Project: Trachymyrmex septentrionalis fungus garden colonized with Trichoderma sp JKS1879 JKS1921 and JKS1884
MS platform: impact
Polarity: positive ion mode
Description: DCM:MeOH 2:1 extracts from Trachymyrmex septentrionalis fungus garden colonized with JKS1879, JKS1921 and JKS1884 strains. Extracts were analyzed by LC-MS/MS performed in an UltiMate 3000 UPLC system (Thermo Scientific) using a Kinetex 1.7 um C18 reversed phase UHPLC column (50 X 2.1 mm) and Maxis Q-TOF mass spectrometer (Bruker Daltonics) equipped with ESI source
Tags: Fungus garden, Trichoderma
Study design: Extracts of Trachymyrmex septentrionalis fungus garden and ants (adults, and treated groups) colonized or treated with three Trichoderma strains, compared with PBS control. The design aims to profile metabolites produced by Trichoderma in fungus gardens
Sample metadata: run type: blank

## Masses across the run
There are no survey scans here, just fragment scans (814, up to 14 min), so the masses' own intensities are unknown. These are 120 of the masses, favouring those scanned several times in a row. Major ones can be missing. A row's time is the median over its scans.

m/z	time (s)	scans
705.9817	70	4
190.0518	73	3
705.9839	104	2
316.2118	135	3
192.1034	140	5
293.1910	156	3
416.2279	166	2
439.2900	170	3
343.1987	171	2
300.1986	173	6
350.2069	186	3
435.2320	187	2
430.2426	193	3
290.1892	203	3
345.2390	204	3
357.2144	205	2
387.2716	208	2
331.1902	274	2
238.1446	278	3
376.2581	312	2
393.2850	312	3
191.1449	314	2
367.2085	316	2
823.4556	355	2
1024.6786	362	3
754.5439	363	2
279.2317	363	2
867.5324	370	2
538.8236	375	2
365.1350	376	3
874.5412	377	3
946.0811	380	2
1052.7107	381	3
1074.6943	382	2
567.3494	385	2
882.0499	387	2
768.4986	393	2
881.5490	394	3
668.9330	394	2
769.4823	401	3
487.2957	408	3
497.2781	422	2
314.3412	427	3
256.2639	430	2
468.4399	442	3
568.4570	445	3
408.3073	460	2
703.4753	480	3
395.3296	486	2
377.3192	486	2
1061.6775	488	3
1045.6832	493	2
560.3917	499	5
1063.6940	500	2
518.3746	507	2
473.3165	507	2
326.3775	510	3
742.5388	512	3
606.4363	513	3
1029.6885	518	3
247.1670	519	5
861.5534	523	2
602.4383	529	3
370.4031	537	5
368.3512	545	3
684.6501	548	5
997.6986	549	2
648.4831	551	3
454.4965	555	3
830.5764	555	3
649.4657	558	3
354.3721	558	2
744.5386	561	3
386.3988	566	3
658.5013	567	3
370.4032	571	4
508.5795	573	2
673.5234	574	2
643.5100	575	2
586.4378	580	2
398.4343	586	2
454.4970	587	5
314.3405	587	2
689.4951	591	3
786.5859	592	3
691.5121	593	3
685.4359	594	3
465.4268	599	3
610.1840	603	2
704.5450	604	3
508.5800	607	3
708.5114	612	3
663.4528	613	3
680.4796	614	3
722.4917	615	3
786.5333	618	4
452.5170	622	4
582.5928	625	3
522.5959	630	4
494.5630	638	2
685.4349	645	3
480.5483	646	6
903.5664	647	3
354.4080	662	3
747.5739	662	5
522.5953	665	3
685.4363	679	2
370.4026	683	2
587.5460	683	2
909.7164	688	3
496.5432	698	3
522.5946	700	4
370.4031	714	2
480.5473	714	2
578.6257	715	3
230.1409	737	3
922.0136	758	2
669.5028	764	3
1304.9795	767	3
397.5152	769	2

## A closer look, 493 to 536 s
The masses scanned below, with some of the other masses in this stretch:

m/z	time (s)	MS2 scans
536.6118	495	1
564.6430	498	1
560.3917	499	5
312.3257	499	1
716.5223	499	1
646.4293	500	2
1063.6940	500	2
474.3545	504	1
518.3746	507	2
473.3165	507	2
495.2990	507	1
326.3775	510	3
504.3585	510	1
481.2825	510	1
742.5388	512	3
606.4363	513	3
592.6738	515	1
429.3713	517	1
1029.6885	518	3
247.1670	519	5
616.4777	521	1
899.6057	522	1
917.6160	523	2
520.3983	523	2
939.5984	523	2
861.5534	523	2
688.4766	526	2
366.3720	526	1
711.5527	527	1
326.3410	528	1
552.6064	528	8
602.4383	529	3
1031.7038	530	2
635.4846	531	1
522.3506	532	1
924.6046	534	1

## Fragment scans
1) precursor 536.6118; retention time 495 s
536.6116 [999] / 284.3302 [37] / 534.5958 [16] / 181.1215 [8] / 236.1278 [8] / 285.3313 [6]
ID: Ion formula C37H78N+; adduct and structure open. A better scan would help confirm this.

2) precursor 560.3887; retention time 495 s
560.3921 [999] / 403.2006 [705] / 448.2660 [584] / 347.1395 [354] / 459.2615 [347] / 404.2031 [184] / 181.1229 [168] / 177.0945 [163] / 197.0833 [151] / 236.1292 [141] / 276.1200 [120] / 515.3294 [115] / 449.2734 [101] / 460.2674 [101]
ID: Ion formula probably C31H55NNaO6+. A better scan would help confirm this.

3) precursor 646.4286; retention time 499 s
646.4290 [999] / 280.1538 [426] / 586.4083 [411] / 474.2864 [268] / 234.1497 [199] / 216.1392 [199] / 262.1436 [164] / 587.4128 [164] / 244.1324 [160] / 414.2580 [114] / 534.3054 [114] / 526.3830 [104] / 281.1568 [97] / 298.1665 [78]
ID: Likely formula C35H61NO8 ([M+Na]+, ion C35H61NNaO8+). Confidence 0.73.
Fragment ions: 216.1392 = C14H18NO+ | 234.1497 = C14H20NO2+ | 244.1324 = C13H19NNaO2+ | 474.2864 = C25H41NNaO6+ | 534.3054 = C27H45NNaO8+ | 586.4083 = C33H57NNaO6+ loss of C2H4O2

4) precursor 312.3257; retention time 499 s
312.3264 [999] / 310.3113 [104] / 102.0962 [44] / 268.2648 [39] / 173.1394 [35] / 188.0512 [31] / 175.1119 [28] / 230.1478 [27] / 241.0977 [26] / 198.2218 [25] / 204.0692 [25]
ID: Ion formula probably C20H42NO+.

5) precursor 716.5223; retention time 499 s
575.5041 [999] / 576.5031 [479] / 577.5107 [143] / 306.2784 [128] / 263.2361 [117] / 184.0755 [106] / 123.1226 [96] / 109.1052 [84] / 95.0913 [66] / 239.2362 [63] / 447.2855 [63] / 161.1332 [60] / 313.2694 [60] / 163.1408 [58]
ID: Ion formula C39H75NO8P+; adduct and structure open. Confidence 0.99. Likely class: Glycerophospholipids.
Fragment ions: 161.1332 = C12H17+ | 575.5041 = C37H67O4+ | 576.5031 = C36H66NO4+

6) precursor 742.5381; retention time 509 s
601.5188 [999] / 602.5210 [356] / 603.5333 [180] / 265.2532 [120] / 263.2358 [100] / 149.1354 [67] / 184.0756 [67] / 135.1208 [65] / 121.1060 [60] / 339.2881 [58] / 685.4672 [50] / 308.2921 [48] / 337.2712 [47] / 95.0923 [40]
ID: Ion formula C41H77NO8P+; adduct and structure open. Confidence 0.99. Likely class: Glycerophospholipids.
Fragment ions: 265.2532 = C18H33O+ | 601.5188 = C39H69O4+

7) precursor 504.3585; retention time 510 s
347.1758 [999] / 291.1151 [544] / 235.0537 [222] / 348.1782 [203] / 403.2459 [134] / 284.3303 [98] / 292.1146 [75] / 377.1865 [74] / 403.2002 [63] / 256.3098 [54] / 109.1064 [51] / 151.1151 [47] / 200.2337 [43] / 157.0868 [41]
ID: Ion formula probably C30H51NO3P+. A better scan would help confirm this.

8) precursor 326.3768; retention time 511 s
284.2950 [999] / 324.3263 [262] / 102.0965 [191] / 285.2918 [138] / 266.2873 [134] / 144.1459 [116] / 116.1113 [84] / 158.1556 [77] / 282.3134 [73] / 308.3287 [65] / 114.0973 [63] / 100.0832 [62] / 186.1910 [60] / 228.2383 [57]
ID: Ion formula C22H48N+; adduct and structure open.

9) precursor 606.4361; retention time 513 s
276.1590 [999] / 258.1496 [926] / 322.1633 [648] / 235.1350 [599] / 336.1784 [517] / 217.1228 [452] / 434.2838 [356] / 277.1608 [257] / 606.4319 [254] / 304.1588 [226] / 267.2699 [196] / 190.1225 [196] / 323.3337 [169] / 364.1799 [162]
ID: Formula: undetermined. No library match.

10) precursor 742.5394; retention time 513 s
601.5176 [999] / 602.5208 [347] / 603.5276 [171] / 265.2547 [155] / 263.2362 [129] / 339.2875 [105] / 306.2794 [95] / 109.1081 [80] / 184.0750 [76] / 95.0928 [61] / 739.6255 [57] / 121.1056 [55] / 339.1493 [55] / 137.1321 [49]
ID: Ion formula C41H77NO8P+; adduct and structure open. A better scan would help confirm this. Confidence 0.92.
Fragment ions: 137.1321 = C10H17+ | 184.0750 = C5H15NO4P+ | 265.2547 = C18H33O+ | 306.2794 = C20H36NO+

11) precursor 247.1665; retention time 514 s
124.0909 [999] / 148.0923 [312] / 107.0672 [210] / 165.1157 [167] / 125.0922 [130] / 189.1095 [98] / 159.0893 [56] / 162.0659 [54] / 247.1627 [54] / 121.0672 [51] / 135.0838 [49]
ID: Ion formula probably C12H19N6+. A better scan would help confirm this. Much of the strong signal is not assigned to this ion.

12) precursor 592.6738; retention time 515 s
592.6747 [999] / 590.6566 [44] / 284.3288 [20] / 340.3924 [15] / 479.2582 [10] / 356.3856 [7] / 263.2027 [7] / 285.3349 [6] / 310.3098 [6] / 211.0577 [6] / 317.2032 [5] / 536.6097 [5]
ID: Ion formula C41H86N+; adduct and structure open. A better scan would help confirm this.

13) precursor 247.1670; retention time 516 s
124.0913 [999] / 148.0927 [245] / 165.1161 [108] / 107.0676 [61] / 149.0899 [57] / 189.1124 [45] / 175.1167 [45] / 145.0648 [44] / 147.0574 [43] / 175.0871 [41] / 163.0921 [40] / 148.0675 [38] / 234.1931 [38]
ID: Ion formula probably C12H19N6+. A better scan would help confirm this. Much of the strong signal is not assigned to this ion.

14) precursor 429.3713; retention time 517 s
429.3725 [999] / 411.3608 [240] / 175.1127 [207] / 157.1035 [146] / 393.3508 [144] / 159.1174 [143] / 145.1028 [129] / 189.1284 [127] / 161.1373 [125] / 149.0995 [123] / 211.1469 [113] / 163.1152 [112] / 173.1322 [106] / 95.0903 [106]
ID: Ion formula C29H49O2+; adduct and structure open. A better scan would help confirm this.

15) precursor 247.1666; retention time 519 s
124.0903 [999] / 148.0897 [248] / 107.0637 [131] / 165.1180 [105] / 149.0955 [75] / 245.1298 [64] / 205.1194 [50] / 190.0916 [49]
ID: Ion formula probably C12H19N6+. A better scan would help confirm this. Much of the strong signal is not assigned to this ion.

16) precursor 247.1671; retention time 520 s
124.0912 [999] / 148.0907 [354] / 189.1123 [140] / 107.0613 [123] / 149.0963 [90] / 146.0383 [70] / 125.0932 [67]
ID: Ion formula probably C12H19N6+. The call may need more than this one scan. Much of the strong signal is not assigned to this ion.

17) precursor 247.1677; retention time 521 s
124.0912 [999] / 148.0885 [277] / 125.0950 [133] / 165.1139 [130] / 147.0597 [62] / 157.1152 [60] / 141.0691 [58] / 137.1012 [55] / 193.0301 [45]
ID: Ion formula probably C12H19N6+. The call may need more than this one scan. Much of the strong signal is not assigned to this ion.

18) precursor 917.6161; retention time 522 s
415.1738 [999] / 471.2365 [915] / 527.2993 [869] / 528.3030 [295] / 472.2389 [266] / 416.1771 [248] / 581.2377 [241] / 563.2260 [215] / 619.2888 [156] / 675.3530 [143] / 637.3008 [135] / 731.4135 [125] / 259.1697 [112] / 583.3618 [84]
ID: Tentatively CC(C)(C)c1cc(CCC(=O)OCC(CO)(COC(=O)CCc2cc(C(C)(C)C)c(O)c(C(C)(C)C)c2)COC(=O)CCc2cc(C(C)(C)C)c(O)c(C(C)(C)C)c2)cc(C(C)(C)C)c1O (C56H84O10, [M+H]+). A better scan would help confirm this. Confidence 0.68.
Fragment ions: 259.1697 = C17H23O2+ | 415.1738 = C30H23O2+ | 471.2365 = C34H31O2+ | 527.2993 = C31H43O7+ | 581.2377 = C32H37O10+ | 583.3618 = C35H51O7+ | 619.2888 = C36H43O9+ | 637.3008 = C36H45O10+ | 675.3530 = C40H51O9+
Chance of each structure for C56H84O10 [M+H]+: CC(C)(C)c1cc(CCC(=O)OCC(CO)(COC(=O)CCc2cc(C(C)(C)C)c(O)c(C(C)(C)C)c2)COC(=O)CCc2cc(C(C)(C)C)c(O)c(C(C)(C)C)c2)cc(C(C)(C)C)c1O (68%) | something else (32%)

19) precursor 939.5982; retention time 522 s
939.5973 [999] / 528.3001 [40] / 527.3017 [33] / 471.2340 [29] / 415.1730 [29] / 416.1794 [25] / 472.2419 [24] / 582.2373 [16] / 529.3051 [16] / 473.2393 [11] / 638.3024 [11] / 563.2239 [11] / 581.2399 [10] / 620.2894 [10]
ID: Appears at about the same time as scan 18, and the two masses fit one molecule, C56H84O10, as [M+H]+ there and [M+Na]+ here. Tentatively CC(C)(C)c1cc(CCC(=O)OCC(CO)(COC(=O)CCc2cc(C(C)(C)C)c(O)c(C(C)(C)C)c2)COC(=O)CCc2cc(C(C)(C)C)c(O)c(C(C)(C)C)c2)cc(C(C)(C)C)c1O (C56H84O10, [M+Na]+). This ion alone may not settle the call. Confidence 0.61.
Fragment ions: 563.2239 = C30H36NaO9+

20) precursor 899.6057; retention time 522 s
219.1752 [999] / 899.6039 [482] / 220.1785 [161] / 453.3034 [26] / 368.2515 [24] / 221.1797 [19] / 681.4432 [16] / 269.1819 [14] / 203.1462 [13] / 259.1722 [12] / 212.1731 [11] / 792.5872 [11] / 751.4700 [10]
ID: Ion formula probably C56H83O9+. Confidence 0.67.
Fragment ions: 219.1752 = C15H23O+ | 899.6039 = C56H83O9+ (precursor)
Chance of each structure for C56H84O10 [M+H-H2O]+: CC(C)(C)c1cc(CCC(=O)OCC(CO)(COC(=O)CCc2cc(C(C)(C)C)c(O)c(C(C)(C)C)c2)COC(=O)CCc2cc(C(C)(C)C)c(O)c(C(C)(C)C)c2)cc(C(C)(C)C)c1O (32%) | something else (68%)

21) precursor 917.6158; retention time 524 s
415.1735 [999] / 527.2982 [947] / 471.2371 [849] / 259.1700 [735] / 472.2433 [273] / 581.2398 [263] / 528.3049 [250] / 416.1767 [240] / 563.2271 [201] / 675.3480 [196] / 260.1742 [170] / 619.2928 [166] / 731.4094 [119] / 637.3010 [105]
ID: Likely CC(C)(C)c1cc(CCC(=O)OCC(CO)(COC(=O)CCc2cc(C(C)(C)C)c(O)c(C(C)(C)C)c2)COC(=O)CCc2cc(C(C)(C)C)c(O)c(C(C)(C)C)c2)cc(C(C)(C)C)c1O (C56H84O10, [M+H]+). Confidence 0.73.
Fragment ions: 259.1700 = C17H23O2+ | 415.1735 = C30H23O2+ | 563.2271 = C32H35O9+ | 581.2398 = C32H37O10+ | 619.2928 = C36H43O9+ | 637.3010 = C36H45O10+
Chance of each structure for C56H84O10 [M+H]+: CC(C)(C)c1cc(CCC(=O)OCC(CO)(COC(=O)CCc2cc(C(C)(C)C)c(O)c(C(C)(C)C)c2)COC(=O)CCc2cc(C(C)(C)C)c(O)c(C(C)(C)C)c2)cc(C(C)(C)C)c1O (73%) | something else (27%)

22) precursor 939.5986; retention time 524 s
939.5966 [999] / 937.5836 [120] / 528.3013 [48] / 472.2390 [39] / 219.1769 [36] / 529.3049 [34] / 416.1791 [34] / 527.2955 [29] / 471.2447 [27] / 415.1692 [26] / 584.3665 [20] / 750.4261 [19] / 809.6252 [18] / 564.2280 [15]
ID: Comes out with scan 21, and the two masses fit one molecule, C56H84O10, as [M+H]+ there and [M+Na]+ here. The ion is then C56H84NaO10+.
Fragment ions: 219.1769 = C15H23O+ | 939.5966 = C56H84NaO10+ (precursor)

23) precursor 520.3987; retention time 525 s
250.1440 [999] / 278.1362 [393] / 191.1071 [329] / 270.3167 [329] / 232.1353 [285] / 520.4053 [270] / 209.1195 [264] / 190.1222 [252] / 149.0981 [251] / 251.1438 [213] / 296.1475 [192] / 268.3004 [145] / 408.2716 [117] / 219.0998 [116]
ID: Low-mass fragments fit 149.0981 C10H13O+. Formula: undetermined. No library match.

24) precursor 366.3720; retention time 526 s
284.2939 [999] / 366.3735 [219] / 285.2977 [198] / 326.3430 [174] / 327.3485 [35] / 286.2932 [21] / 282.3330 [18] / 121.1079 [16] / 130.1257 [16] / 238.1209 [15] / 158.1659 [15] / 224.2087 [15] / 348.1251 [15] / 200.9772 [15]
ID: Ion formula C24H48NO+; adduct and structure open. A better scan would help confirm this.

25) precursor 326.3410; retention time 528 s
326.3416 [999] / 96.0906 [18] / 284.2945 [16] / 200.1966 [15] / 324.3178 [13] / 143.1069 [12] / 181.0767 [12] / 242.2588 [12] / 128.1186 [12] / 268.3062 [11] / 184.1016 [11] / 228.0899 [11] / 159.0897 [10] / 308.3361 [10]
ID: Ion formula probably C21H44NO+. A better scan would help confirm this.

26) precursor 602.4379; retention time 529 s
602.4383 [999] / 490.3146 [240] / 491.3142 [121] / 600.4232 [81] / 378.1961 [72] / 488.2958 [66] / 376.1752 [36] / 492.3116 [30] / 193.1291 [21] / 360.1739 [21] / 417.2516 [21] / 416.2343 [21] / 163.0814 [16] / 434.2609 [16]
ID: Ion formula probably C34H61NNaO6+.

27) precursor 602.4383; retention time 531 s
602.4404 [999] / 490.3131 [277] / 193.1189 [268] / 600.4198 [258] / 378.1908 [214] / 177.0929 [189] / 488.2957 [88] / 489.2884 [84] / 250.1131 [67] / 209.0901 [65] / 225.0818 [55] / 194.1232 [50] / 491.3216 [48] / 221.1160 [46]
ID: Ion formula probably C34H61NNaO6+. A better scan would help confirm this.

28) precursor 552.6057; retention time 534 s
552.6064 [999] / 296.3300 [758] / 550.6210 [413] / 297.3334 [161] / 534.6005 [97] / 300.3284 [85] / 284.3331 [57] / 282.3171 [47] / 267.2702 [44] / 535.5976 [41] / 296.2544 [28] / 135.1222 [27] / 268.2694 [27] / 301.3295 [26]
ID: Ion formula probably C37H78NO+.

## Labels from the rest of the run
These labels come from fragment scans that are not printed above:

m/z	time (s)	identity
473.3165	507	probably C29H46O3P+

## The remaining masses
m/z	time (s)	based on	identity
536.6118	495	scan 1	probably C37H78N+
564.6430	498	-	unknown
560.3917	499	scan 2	tentatively C31H55NNaO6+
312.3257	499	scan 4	tentatively C20H42NO+
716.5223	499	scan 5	C39H75NO8P+
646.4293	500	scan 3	probably C35H61NO8 [M+Na]+
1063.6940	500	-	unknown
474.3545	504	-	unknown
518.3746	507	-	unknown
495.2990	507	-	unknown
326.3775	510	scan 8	probably C22H48N+
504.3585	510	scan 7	tentatively C30H51NO3P+
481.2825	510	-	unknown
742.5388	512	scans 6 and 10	C41H77NO8P+
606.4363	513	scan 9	unknown
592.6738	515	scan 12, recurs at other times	probably C41H86N+ (perhaps background, or a peak's tail)
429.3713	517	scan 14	probably C29H49O2+
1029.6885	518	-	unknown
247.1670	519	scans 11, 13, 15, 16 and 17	tentatively C12H19N6+ (the spectrum may be mixed)
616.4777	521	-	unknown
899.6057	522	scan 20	tentatively C56H83O9+
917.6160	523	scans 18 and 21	likely CC(C)(C)c1cc(CCC(=O)OCC(CO)(COC(=O)CCc2cc(C(C)(C)C)c(O)c(C(C)(C)C)c2)COC(=O)CCc2cc(C(C)(C)C)c(O)c(C(C)(C)C)c2)cc(C(C)(C)C)c1O, C56H84O10 [M+H]+, usually a lab contaminant
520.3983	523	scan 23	unknown
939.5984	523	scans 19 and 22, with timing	probably [M+Na]+ of the molecule that gives 917.6160 (C56H84O10), usually a lab contaminant
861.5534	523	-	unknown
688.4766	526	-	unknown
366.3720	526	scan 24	probably C24H48NO+
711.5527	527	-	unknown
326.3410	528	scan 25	tentatively C21H44NO+
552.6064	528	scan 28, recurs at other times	tentatively C37H78NO+ (perhaps background, or a peak's tail)
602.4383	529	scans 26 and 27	tentatively C34H61NNaO6+
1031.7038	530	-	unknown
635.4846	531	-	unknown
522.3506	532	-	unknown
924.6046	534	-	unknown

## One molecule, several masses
- At 523 s, 2 masses probably come from one molecule, likely CC(C)(C)c1cc(CCC(=O)OCC(CO)(COC(=O)CCc2cc(C(C)(C)C)c(O)c(C(C)(C)C)c2)COC(=O)CCc2cc(C(C)(C)C)c(O)c(C(C)(C)C)c2)cc(C(C)(C)C)c1O (C56H84O10), usually a lab contaminant: 917.6160 [M+H]+ and 939.5984 [M+Na]+.